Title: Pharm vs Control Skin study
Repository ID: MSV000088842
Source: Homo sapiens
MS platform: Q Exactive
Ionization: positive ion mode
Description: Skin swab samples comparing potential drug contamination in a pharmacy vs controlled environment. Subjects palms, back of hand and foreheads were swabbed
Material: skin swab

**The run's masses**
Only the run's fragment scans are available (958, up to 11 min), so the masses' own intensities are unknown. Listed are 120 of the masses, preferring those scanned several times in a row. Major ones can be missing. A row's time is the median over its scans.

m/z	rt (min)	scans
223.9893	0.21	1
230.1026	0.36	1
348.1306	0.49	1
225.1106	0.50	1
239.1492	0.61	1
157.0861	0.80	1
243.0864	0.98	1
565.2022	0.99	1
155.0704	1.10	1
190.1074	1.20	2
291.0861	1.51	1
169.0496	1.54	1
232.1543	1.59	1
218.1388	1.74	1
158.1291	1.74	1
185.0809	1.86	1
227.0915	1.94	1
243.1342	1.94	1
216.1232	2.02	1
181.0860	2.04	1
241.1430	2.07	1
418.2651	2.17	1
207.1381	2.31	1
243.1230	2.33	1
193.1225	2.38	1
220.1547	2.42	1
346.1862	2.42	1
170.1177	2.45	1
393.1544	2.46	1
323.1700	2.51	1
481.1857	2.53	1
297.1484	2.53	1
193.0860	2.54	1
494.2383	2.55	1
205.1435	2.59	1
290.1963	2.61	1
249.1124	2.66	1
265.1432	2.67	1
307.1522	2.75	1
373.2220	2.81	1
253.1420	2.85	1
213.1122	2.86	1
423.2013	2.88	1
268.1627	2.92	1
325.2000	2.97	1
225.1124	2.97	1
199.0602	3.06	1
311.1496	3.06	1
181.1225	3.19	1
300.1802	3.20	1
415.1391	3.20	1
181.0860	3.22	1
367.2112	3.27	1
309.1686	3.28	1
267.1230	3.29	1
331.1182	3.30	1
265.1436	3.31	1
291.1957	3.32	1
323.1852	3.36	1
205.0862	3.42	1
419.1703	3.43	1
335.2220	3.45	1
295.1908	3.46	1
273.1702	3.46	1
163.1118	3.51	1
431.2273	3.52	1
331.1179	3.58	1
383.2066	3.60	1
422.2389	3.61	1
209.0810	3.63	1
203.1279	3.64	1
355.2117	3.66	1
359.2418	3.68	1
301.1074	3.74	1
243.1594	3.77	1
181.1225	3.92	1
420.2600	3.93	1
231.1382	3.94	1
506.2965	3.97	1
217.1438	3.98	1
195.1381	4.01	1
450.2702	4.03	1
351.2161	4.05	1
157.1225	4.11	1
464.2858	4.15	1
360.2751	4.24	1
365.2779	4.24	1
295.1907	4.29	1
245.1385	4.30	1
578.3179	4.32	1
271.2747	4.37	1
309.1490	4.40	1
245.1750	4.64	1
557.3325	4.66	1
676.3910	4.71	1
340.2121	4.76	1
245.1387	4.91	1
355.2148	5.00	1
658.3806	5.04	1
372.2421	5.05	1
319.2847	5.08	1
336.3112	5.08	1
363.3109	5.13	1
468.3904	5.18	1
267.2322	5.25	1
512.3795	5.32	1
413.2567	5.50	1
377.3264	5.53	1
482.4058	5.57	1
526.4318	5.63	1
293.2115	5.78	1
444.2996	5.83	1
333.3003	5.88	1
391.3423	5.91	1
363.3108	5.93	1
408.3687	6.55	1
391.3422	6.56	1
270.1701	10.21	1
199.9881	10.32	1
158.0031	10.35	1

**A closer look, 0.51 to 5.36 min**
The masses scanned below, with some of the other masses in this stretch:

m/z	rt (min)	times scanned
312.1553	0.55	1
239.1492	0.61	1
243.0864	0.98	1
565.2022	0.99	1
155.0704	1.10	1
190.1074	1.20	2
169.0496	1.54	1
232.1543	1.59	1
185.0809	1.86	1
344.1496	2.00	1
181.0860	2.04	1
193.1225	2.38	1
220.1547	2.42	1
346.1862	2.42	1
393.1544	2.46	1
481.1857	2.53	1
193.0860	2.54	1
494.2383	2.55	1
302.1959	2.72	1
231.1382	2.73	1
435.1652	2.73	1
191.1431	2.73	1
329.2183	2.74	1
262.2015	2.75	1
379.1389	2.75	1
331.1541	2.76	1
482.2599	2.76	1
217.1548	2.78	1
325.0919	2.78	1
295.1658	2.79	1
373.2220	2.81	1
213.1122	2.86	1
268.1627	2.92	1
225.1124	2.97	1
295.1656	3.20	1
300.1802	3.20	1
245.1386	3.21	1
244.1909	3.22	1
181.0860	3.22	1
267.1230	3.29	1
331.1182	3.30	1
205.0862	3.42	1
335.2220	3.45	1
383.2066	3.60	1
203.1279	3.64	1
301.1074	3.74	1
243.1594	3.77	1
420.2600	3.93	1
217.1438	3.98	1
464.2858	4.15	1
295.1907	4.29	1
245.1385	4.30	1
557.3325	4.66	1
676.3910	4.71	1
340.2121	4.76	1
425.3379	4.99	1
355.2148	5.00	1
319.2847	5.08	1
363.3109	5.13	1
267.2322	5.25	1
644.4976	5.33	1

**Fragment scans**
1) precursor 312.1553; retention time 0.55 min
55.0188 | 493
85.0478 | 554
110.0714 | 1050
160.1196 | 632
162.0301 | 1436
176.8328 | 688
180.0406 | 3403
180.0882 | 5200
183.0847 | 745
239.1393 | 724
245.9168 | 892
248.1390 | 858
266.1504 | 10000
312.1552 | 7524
Ion C14H22N3O5+, likely [M+H]+ of C14H21N3O5; structure open. (p = 0.88). Class: Carboxylic acids and derivatives. A better scan would help confirm this.
Fragment ions:
  312.1552 C14H22N3O5+ (precursor)
  266.1504 C13H20N3O3+
  248.1390 C13H18N3O2+
  239.1393 C12H19N2O3+
  180.0406 C7H6N3O3+
  162.0301 C7H4N3O2+
  110.0714 C5H8N3+
  55.0188 C3H3O+
Possible structures for C14H21N3O5 [M+H]+ (probability):
  0.13 O=C(O)CCCCCCC(=O)NC(Cc1cnc[nH]1)C(=O)O (in silico)
  0.87 something else

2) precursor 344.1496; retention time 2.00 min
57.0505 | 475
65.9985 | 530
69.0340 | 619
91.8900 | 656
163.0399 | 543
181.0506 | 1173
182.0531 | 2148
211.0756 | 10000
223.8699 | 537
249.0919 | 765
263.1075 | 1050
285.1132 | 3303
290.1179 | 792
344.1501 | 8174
Ion formula probably C19H22NO5+. (p = 0.79).
Fragment ions:
  344.1501 C19H22NO5+ (precursor)
  290.1179 C19H16NO2+
  285.1132 C17H17O4+
  263.1075 C18H15O2+
  249.0919 C17H13O2+
  211.0756 C14H11O2+
  181.0506 C9H9O4+
  163.0399 C9H7O3+
  69.0340 C4H5O+
  65.9985 C3NO+

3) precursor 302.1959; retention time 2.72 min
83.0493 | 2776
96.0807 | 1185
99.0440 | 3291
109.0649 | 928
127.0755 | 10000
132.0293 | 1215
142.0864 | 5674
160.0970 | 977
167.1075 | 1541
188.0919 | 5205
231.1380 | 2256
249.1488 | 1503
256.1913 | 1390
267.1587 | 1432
Ion C15H28NO5+, likely [M+H]+ of C15H27NO5; structure open. (p = 0.92).
Fragment ions:
  267.1587 C15H23O4+
  256.1913 C14H26NO3+
  249.1488 C15H21O3+
  231.1380 C15H19O2+
  188.0919 C8H14NO4+
  167.1075 C10H15O2+
  160.0970 C7H14NO3+
  142.0864 C7H12NO2+
  132.0293 C4H6NO4+
  127.0755 C7H11O2+
  109.0649 C7H9O+
  99.0440 C5H7O2+
  96.0807 C6H10N+
  83.0493 C5H7O+

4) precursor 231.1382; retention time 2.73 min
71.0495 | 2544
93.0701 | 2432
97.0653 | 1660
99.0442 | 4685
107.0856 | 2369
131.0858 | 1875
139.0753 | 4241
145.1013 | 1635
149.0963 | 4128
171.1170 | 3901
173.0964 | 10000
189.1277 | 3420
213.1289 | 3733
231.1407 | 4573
Composition C15H19O2+; not identified further. (p = 1.00).
Fragment ions:
  231.1407 C15H19O2+ (precursor)
  189.1277 C13H17O+
  173.0964 C12H13O+
  171.1170 C13H15+
  149.0963 C10H13O+
  145.1013 C11H13+
  139.0753 C8H11O2+
  131.0858 C10H11+
  107.0856 C8H11+
  99.0442 C5H7O2+
  97.0653 C6H9O+
  93.0701 C7H9+
  71.0495 C4H7O+

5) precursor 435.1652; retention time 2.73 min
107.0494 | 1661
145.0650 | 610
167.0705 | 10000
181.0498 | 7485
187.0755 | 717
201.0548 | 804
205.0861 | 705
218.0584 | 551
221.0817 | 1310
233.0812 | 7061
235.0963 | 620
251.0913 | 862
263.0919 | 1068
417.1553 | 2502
Ion C22H27O9+, likely [M+H]+ of C22H26O9; structure open. (p = 1.00).
Fragment ions:
  417.1553 C22H25O8+
  263.0919 C14H15O5+
  251.0913 C13H15O5+
  235.0963 C13H15O4+
  233.0812 C13H13O4+
  221.0817 C12H13O4+
  205.0861 C12H13O3+
  201.0548 C12H9O3+
  187.0755 C12H11O2+
  181.0498 C9H9O4+
  167.0705 C9H11O3+
  145.0650 C10H9O+
  107.0494 C7H7O+
Possible structures for C22H26O9 [M+H]+ (probability):
  0.45 Ciwujiatone, COc1cc(C(=O)C2COC(c3cc(OC)c(O)c(OC)c3)C2CO)cc(OC)c1O
  0.03 COc1cc(C2OCC3C2COC3(O)c2cc(OC)c(O)c(OC)c2)cc(OC)c1O (in silico)
  0.52 something else

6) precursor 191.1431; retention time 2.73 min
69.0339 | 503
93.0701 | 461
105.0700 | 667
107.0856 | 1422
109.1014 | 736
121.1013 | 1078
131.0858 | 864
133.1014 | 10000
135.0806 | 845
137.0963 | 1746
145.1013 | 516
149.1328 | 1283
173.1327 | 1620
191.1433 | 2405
Composition C13H19O+; not identified further. (p = 1.00).
Fragment ions:
  191.1433 C13H19O+ (precursor)
  173.1327 C13H17+
  149.1328 C11H17+
  145.1013 C11H13+
  137.0963 C9H13O+
  135.0806 C9H11O+
  133.1014 C10H13+
  131.0858 C10H11+
  121.1013 C9H13+
  109.1014 C8H13+
  107.0856 C8H11+
  105.0700 C8H9+
  93.0701 C7H9+
  69.0339 C4H5O+

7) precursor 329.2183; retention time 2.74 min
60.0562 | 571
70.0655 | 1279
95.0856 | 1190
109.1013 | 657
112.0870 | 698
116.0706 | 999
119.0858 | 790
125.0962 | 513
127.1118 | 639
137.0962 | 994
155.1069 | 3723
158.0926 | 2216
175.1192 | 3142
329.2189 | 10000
Ion C15H29N4O4+, likely [M+H]+ of C15H28N4O4; structure open. (p = 0.97). Class: Carboxylic acids and derivatives.
Fragment ions:
  329.2189 C15H29N4O4+ (precursor)
  175.1192 C6H15N4O2+
  158.0926 C6H12N3O2+
  155.1069 C9H15O2+
  137.0962 C9H13O+
  127.1118 C8H15O+
  125.0962 C8H13O+
  119.0858 C9H11+
  116.0706 C5H10NO2+
  112.0870 C5H10N3+
  109.1013 C8H13+
  95.0856 C7H11+
  70.0655 C4H8N+

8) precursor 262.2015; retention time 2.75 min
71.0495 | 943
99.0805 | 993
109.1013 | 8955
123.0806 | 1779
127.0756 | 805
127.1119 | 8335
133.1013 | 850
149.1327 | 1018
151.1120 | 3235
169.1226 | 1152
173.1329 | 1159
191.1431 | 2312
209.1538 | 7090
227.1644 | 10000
Ion C13H28NO4+, likely [M+NH4]+ of C13H24O4; structure open. (p = 0.99).
Fragment ions:
  227.1644 C13H23O3+
  209.1538 C13H21O2+
  191.1431 C13H19O+
  173.1329 C13H17+
  169.1226 C10H17O2+
  151.1120 C10H15O+
  149.1327 C11H17+
  133.1013 C10H13+
  127.1119 C8H15O+
  127.0756 C7H11O2+
  109.1013 C8H13+
  99.0805 C6H11O+
  71.0495 C4H7O+
Possible structures for C13H24O4 [M+NH4]+ (probability):
  0.11 CC(=O)CCC(O)C1(C)CCC(C(C)(C)O)O1
  0.89 something else

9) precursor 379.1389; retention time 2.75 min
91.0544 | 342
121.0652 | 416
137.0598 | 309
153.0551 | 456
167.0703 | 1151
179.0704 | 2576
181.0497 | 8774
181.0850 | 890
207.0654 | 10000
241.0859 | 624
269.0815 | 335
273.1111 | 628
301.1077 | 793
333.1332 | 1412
Ion C19H23O8+, likely [M+H]+ of C19H22O8; structure open. (p = 0.96).
Fragment ions:
  333.1332 C18H21O6+
  301.1077 C17H17O5+
  241.0859 C15H13O3+
  207.0654 C11H11O4+
  181.0497 C9H9O4+
  179.0704 C10H11O3+
  167.0703 C9H11O3+
  153.0551 C8H9O3+
  121.0652 C8H9O+
Possible structures for C19H22O8 [M+H]+ (probability):
  0.19 COc1cc(C(=O)C(CO)c2cc(OC)c(O)c(OC)c2)cc(OC)c1O
  0.07 COc1cc(C(=O)C(CO)Oc2c(OC)cccc2OC)cc(OC)c1O
  0.74 something else

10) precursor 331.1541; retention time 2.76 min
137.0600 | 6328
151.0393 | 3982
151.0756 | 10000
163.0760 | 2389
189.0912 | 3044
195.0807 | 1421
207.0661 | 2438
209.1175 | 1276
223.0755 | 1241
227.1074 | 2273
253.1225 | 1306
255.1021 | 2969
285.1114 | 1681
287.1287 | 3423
Composition C19H23O5+; not identified further. (p = 1.00).
Fragment ions:
  287.1287 C17H19O4+
  255.1021 C16H15O3+
  253.1225 C17H17O2+
  227.1074 C15H15O2+
  209.1175 C12H17O3+
  207.0661 C11H11O4+
  195.0807 C14H11O+
  189.0912 C12H13O2+
  163.0760 C10H11O2+
  151.0756 C9H11O2+
  151.0393 C8H7O3+
  137.0600 C8H9O2+

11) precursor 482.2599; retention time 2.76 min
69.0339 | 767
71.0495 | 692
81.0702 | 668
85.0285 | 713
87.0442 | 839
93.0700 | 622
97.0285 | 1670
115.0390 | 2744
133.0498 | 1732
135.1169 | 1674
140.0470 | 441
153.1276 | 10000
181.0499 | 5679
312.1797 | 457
Ion C21H40NO11+, likely [M+NH4]+ of C21H36O11; structure open. (p = 0.98).
Fragment ions:
  181.0499 C9H9O4+
  153.1276 C10H17O+
  135.1169 C10H15+
  133.0498 C5H9O4+
  115.0390 C5H7O3+
  97.0285 C5H5O2+
  93.0700 C7H9+
  87.0442 C4H7O2+
  85.0285 C4H5O2+
  81.0702 C6H9+
  71.0495 C4H7O+
  69.0339 C4H5O+

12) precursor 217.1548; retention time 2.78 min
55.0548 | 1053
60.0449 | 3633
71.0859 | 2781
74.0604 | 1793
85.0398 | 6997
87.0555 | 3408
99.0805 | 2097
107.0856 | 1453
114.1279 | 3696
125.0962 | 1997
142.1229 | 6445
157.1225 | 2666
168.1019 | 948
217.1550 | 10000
Level 3: related to the [M+NH4]+ ion of prima-1, O=C1C2CCN(CC2)C1(CO)CO, with +CH2 (+14.0157 Da). 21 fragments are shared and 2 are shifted. Ion C10H21N2O3+, neutral C10H17NO3. Most simply one more CH2 (methylated form or homolog), position undetermined. The link is tentative.
Fragment ions:
  217.1550 C10H21N2O3+ (precursor)
  168.1019 C9H14NO2+
  157.1225 C9H17O2+
  142.1229 C8H16NO+
  125.0962 C8H13O+
  114.1279 C7H16N+
  107.0856 C8H11+
  99.0805 C6H11O+
  87.0555 C3H7N2O+
  85.0398 C3H5N2O+
  74.0604 C3H8NO+
  71.0859 C5H11+
  60.0449 C2H6NO+
  55.0548 C4H7+

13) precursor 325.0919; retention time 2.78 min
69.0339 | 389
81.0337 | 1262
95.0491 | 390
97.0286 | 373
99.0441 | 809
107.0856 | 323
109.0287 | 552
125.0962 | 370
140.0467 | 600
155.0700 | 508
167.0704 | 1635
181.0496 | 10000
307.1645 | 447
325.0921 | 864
Composition C15H17O8+; not identified further. (p = 0.97).
Fragment ions:
  325.0921 C15H17O8+ (precursor)
  181.0496 C9H9O4+
  167.0704 C9H11O3+
  155.0700 C8H11O3+
  109.0287 C6H5O2+
  99.0441 C5H7O2+
  81.0337 C5H5O+
Possible structures for C15H20O10 [M+H-2H2O]+ (probability):
  0.16 COc1cc(C(=O)OCC2OC(O)C(O)C(O)C2O)cc(OC)c1O
  0.84 something else

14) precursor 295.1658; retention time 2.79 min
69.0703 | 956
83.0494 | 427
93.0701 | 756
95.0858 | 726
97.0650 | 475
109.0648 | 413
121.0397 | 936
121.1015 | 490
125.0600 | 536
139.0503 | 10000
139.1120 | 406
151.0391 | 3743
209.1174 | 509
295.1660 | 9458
Ion C15H23N2O4+, likely [M+H]+ of C15H22N2O4; structure open. (p = 0.71).
Fragment ions:
  295.1660 C15H23N2O4+ (precursor)
  209.1174 C12H17O3+
  151.0391 C8H7O3+
  139.1120 C9H15O+
  139.0503 C6H7N2O2+
  125.0600 C7H9O2+
  121.1015 C9H13+
  121.0397 C6H5N2O+
  109.0648 C7H9O+
  97.0650 C6H9O+
  95.0858 C7H11+
  93.0701 C7H9+
  83.0494 C5H7O+
  69.0703 C5H9+

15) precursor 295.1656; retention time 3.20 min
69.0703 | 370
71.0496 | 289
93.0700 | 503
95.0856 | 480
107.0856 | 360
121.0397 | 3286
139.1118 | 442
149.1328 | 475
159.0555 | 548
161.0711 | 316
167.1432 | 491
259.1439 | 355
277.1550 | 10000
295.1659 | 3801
Ion C15H23N2O4+, likely [M+H]+ of C15H22N2O4; structure open. (p = 0.85).
Fragment ions:
  295.1659 C15H23N2O4+ (precursor)
  277.1550 C15H21N2O3+
  167.1432 C11H19O+
  159.0555 C9H7N2O+
  149.1328 C11H17+
  139.1118 C9H15O+
  121.0397 C6H5N2O+
  95.0856 C7H11+
  93.0700 C7H9+

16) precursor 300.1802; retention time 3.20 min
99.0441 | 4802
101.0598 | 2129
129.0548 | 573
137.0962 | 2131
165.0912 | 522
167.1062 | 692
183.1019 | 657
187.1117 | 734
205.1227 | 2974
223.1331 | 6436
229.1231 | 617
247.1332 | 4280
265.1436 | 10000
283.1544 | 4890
Ion C15H26NO5+, likely [M+NH4]+ of C15H22O5; structure open. (p = 0.99).
Fragment ions:
  283.1544 C15H23O5+
  265.1436 C15H21O4+
  247.1332 C15H19O3+
  229.1231 C15H17O2+
  223.1331 C13H19O3+
  205.1227 C13H17O2+
  187.1117 C13H15O+
  183.1019 C10H15O3+
  167.1062 C10H15O2+
  165.0912 C10H13O2+
  137.0962 C9H13O+
  129.0548 C6H9O3+
  101.0598 C5H9O2+
  99.0441 C5H7O2+
Possible structures for C15H22O5 [M+NH4]+ (probability):
  0.13 2,5,8,11,14-Pentadecanepentone, CC(=O)CCC(=O)CCC(=O)CCC(=O)CCC(C)=O
  0.87 something else

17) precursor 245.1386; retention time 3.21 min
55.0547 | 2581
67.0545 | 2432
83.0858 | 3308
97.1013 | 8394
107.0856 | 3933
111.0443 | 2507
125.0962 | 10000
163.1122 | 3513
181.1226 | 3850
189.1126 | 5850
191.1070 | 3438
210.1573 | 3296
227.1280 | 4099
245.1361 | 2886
Ion C12H21O5+, likely [M+H]+ of C12H20O5; structure open. (p = 0.84).
Fragment ions:
  245.1361 C12H21O5+ (precursor)
  227.1280 C12H19O4+
  191.1070 C12H15O2+
  189.1126 C9H17O4+
  181.1226 C11H17O2+
  163.1122 C11H15O+
  125.0962 C8H13O+
  111.0443 C6H7O2+
  107.0856 C8H11+
  97.1013 C7H13+
  83.0858 C6H11+
  67.0545 C5H7+
  55.0547 C4H7+
Possible structures for C12H20O5 [M+H]+ (probability):
  0.13 O=C(O)CCCCCCCC(=O)OCC1CO1 (in silico)
  0.07 4-Oxododecanedioic acid, O=C(O)CCCCCCCC(=O)CCC(=O)O
  0.05 10-acetyloxy-10-oxodecanoic acid, CC(=O)OC(=O)CCCCCCCCC(=O)O
  0.75 something else

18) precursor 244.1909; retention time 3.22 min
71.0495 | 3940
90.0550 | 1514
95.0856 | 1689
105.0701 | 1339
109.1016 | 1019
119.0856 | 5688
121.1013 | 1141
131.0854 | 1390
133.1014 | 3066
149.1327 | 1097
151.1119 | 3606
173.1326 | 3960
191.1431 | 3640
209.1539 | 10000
Ion C13H26NO3+, likely [M+NH4]+ of C13H22O3; structure open. (p = 0.98).
Fragment ions:
  209.1539 C13H21O2+
  191.1431 C13H19O+
  173.1326 C13H17+
  151.1119 C10H15O+
  149.1327 C11H17+
  133.1014 C10H13+
  131.0854 C10H11+
  121.1013 C9H13+
  119.0856 C9H11+
  109.1016 C8H13+
  105.0701 C8H9+
  95.0856 C7H11+
  71.0495 C4H7O+

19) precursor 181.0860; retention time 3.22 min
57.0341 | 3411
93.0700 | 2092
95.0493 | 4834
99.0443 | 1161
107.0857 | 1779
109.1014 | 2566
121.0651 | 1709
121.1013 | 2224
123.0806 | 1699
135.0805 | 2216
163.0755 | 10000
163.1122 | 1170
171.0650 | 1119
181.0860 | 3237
Composition C10H13O3+; not identified further. (p = 1.00).
Fragment ions:
  181.0860 C10H13O3+ (precursor)
  163.0755 C10H11O2+
  135.0805 C9H11O+
  121.0651 C8H9O+
  109.1014 C8H13+
  107.0857 C8H11+
  99.0443 C5H7O2+
  95.0493 C6H7O+
  93.0700 C7H9+
  57.0341 C3H5O+

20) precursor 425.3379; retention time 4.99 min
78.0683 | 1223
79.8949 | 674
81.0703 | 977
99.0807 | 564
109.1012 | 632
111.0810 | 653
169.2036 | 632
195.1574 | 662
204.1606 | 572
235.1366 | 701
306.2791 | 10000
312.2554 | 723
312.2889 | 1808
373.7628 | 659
Ion formula probably C24H45N2O4+. (p = 0.70).
Fragment ions:
  306.2791 C20H36NO+
  204.1606 C10H22NO3+
  111.0810 C7H11O+
  109.1012 C8H13+
  99.0807 C6H11O+
  81.0703 C6H9+

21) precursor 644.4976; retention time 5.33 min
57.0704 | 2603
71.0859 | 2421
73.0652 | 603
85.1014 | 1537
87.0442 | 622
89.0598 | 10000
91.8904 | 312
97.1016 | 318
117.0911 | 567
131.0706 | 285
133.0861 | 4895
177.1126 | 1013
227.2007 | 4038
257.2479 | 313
Tentatively CCCCCCCCCCCCOCCOCCOCCOCCOCCOCCOCCOCCOCCOCCO or a related isomer (C32H66O11, [M+NH4]+). (p = 0.52). Class: Organooxygen compounds.
Fragment ions:
  227.2007 C14H27O2+
  177.1126 C8H17O4+
  133.0861 C6H13O3+
  117.0911 C6H13O2+
  89.0598 C4H9O2+
  87.0442 C4H7O2+
  85.1014 C6H13+
  73.0652 C4H9O+
  71.0859 C5H11+
  57.0704 C4H9+

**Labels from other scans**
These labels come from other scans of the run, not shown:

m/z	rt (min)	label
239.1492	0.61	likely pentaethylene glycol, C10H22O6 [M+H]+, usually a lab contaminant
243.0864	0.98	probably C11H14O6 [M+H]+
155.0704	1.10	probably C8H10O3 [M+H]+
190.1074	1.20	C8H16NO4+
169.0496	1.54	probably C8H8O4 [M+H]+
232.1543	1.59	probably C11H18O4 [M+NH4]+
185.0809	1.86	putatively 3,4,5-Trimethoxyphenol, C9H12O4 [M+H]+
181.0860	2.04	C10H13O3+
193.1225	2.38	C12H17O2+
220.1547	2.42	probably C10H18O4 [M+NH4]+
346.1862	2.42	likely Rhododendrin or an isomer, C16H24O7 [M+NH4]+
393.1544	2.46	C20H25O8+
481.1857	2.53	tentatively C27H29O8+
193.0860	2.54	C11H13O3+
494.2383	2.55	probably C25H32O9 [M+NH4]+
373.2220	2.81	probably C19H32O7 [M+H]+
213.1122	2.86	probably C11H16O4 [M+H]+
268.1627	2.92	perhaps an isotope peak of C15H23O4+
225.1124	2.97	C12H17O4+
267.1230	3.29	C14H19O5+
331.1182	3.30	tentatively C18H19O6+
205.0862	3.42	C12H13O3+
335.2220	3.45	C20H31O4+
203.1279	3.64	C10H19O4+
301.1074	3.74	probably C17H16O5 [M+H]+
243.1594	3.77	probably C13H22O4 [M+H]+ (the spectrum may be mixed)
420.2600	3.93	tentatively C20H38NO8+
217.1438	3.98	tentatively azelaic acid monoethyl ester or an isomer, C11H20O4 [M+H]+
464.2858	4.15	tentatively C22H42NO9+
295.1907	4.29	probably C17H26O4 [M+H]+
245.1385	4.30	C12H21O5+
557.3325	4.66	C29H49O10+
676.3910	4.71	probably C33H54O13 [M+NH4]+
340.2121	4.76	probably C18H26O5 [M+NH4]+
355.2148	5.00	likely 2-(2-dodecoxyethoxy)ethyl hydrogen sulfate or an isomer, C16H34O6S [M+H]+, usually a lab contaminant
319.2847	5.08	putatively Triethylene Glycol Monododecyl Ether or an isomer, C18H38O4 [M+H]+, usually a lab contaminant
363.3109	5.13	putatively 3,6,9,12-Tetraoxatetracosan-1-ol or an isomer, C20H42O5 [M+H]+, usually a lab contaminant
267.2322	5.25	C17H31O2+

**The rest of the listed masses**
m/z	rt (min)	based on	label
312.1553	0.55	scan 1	probably C14H21N3O5 [M+H]+
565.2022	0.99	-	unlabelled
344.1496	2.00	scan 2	tentatively C19H22NO5+
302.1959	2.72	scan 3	probably C15H27NO5 [M+H]+
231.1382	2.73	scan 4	C15H19O2+
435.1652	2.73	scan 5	probably C22H26O9 [M+H]+
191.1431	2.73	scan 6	C13H19O+
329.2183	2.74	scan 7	probably C15H28N4O4 [M+H]+
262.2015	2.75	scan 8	probably C13H24O4 [M+NH4]+
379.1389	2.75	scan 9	probably C19H22O8 [M+H]+
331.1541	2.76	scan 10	C19H23O5+
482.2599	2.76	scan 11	probably C21H36O11 [M+NH4]+
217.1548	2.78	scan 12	probably C10H17NO3 [M+NH4]+
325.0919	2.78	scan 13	C15H17O8+
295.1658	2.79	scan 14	probably C15H22N2O4 [M+H]+
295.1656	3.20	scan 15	probably C15H22N2O4 [M+H]+
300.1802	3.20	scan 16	probably C15H22O5 [M+NH4]+
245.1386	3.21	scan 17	probably C12H20O5 [M+H]+
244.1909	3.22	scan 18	probably C13H22O3 [M+NH4]+
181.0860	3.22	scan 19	C10H13O3+
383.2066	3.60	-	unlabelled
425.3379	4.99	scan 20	tentatively C24H45N2O4+
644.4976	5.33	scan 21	tentatively CCCCCCCCCCCCOCCOCCOCCOCCOCCOCCOCCOCCOCCOCCO or an isomer, C32H66O11 [M+NH4]+, usually a lab contaminant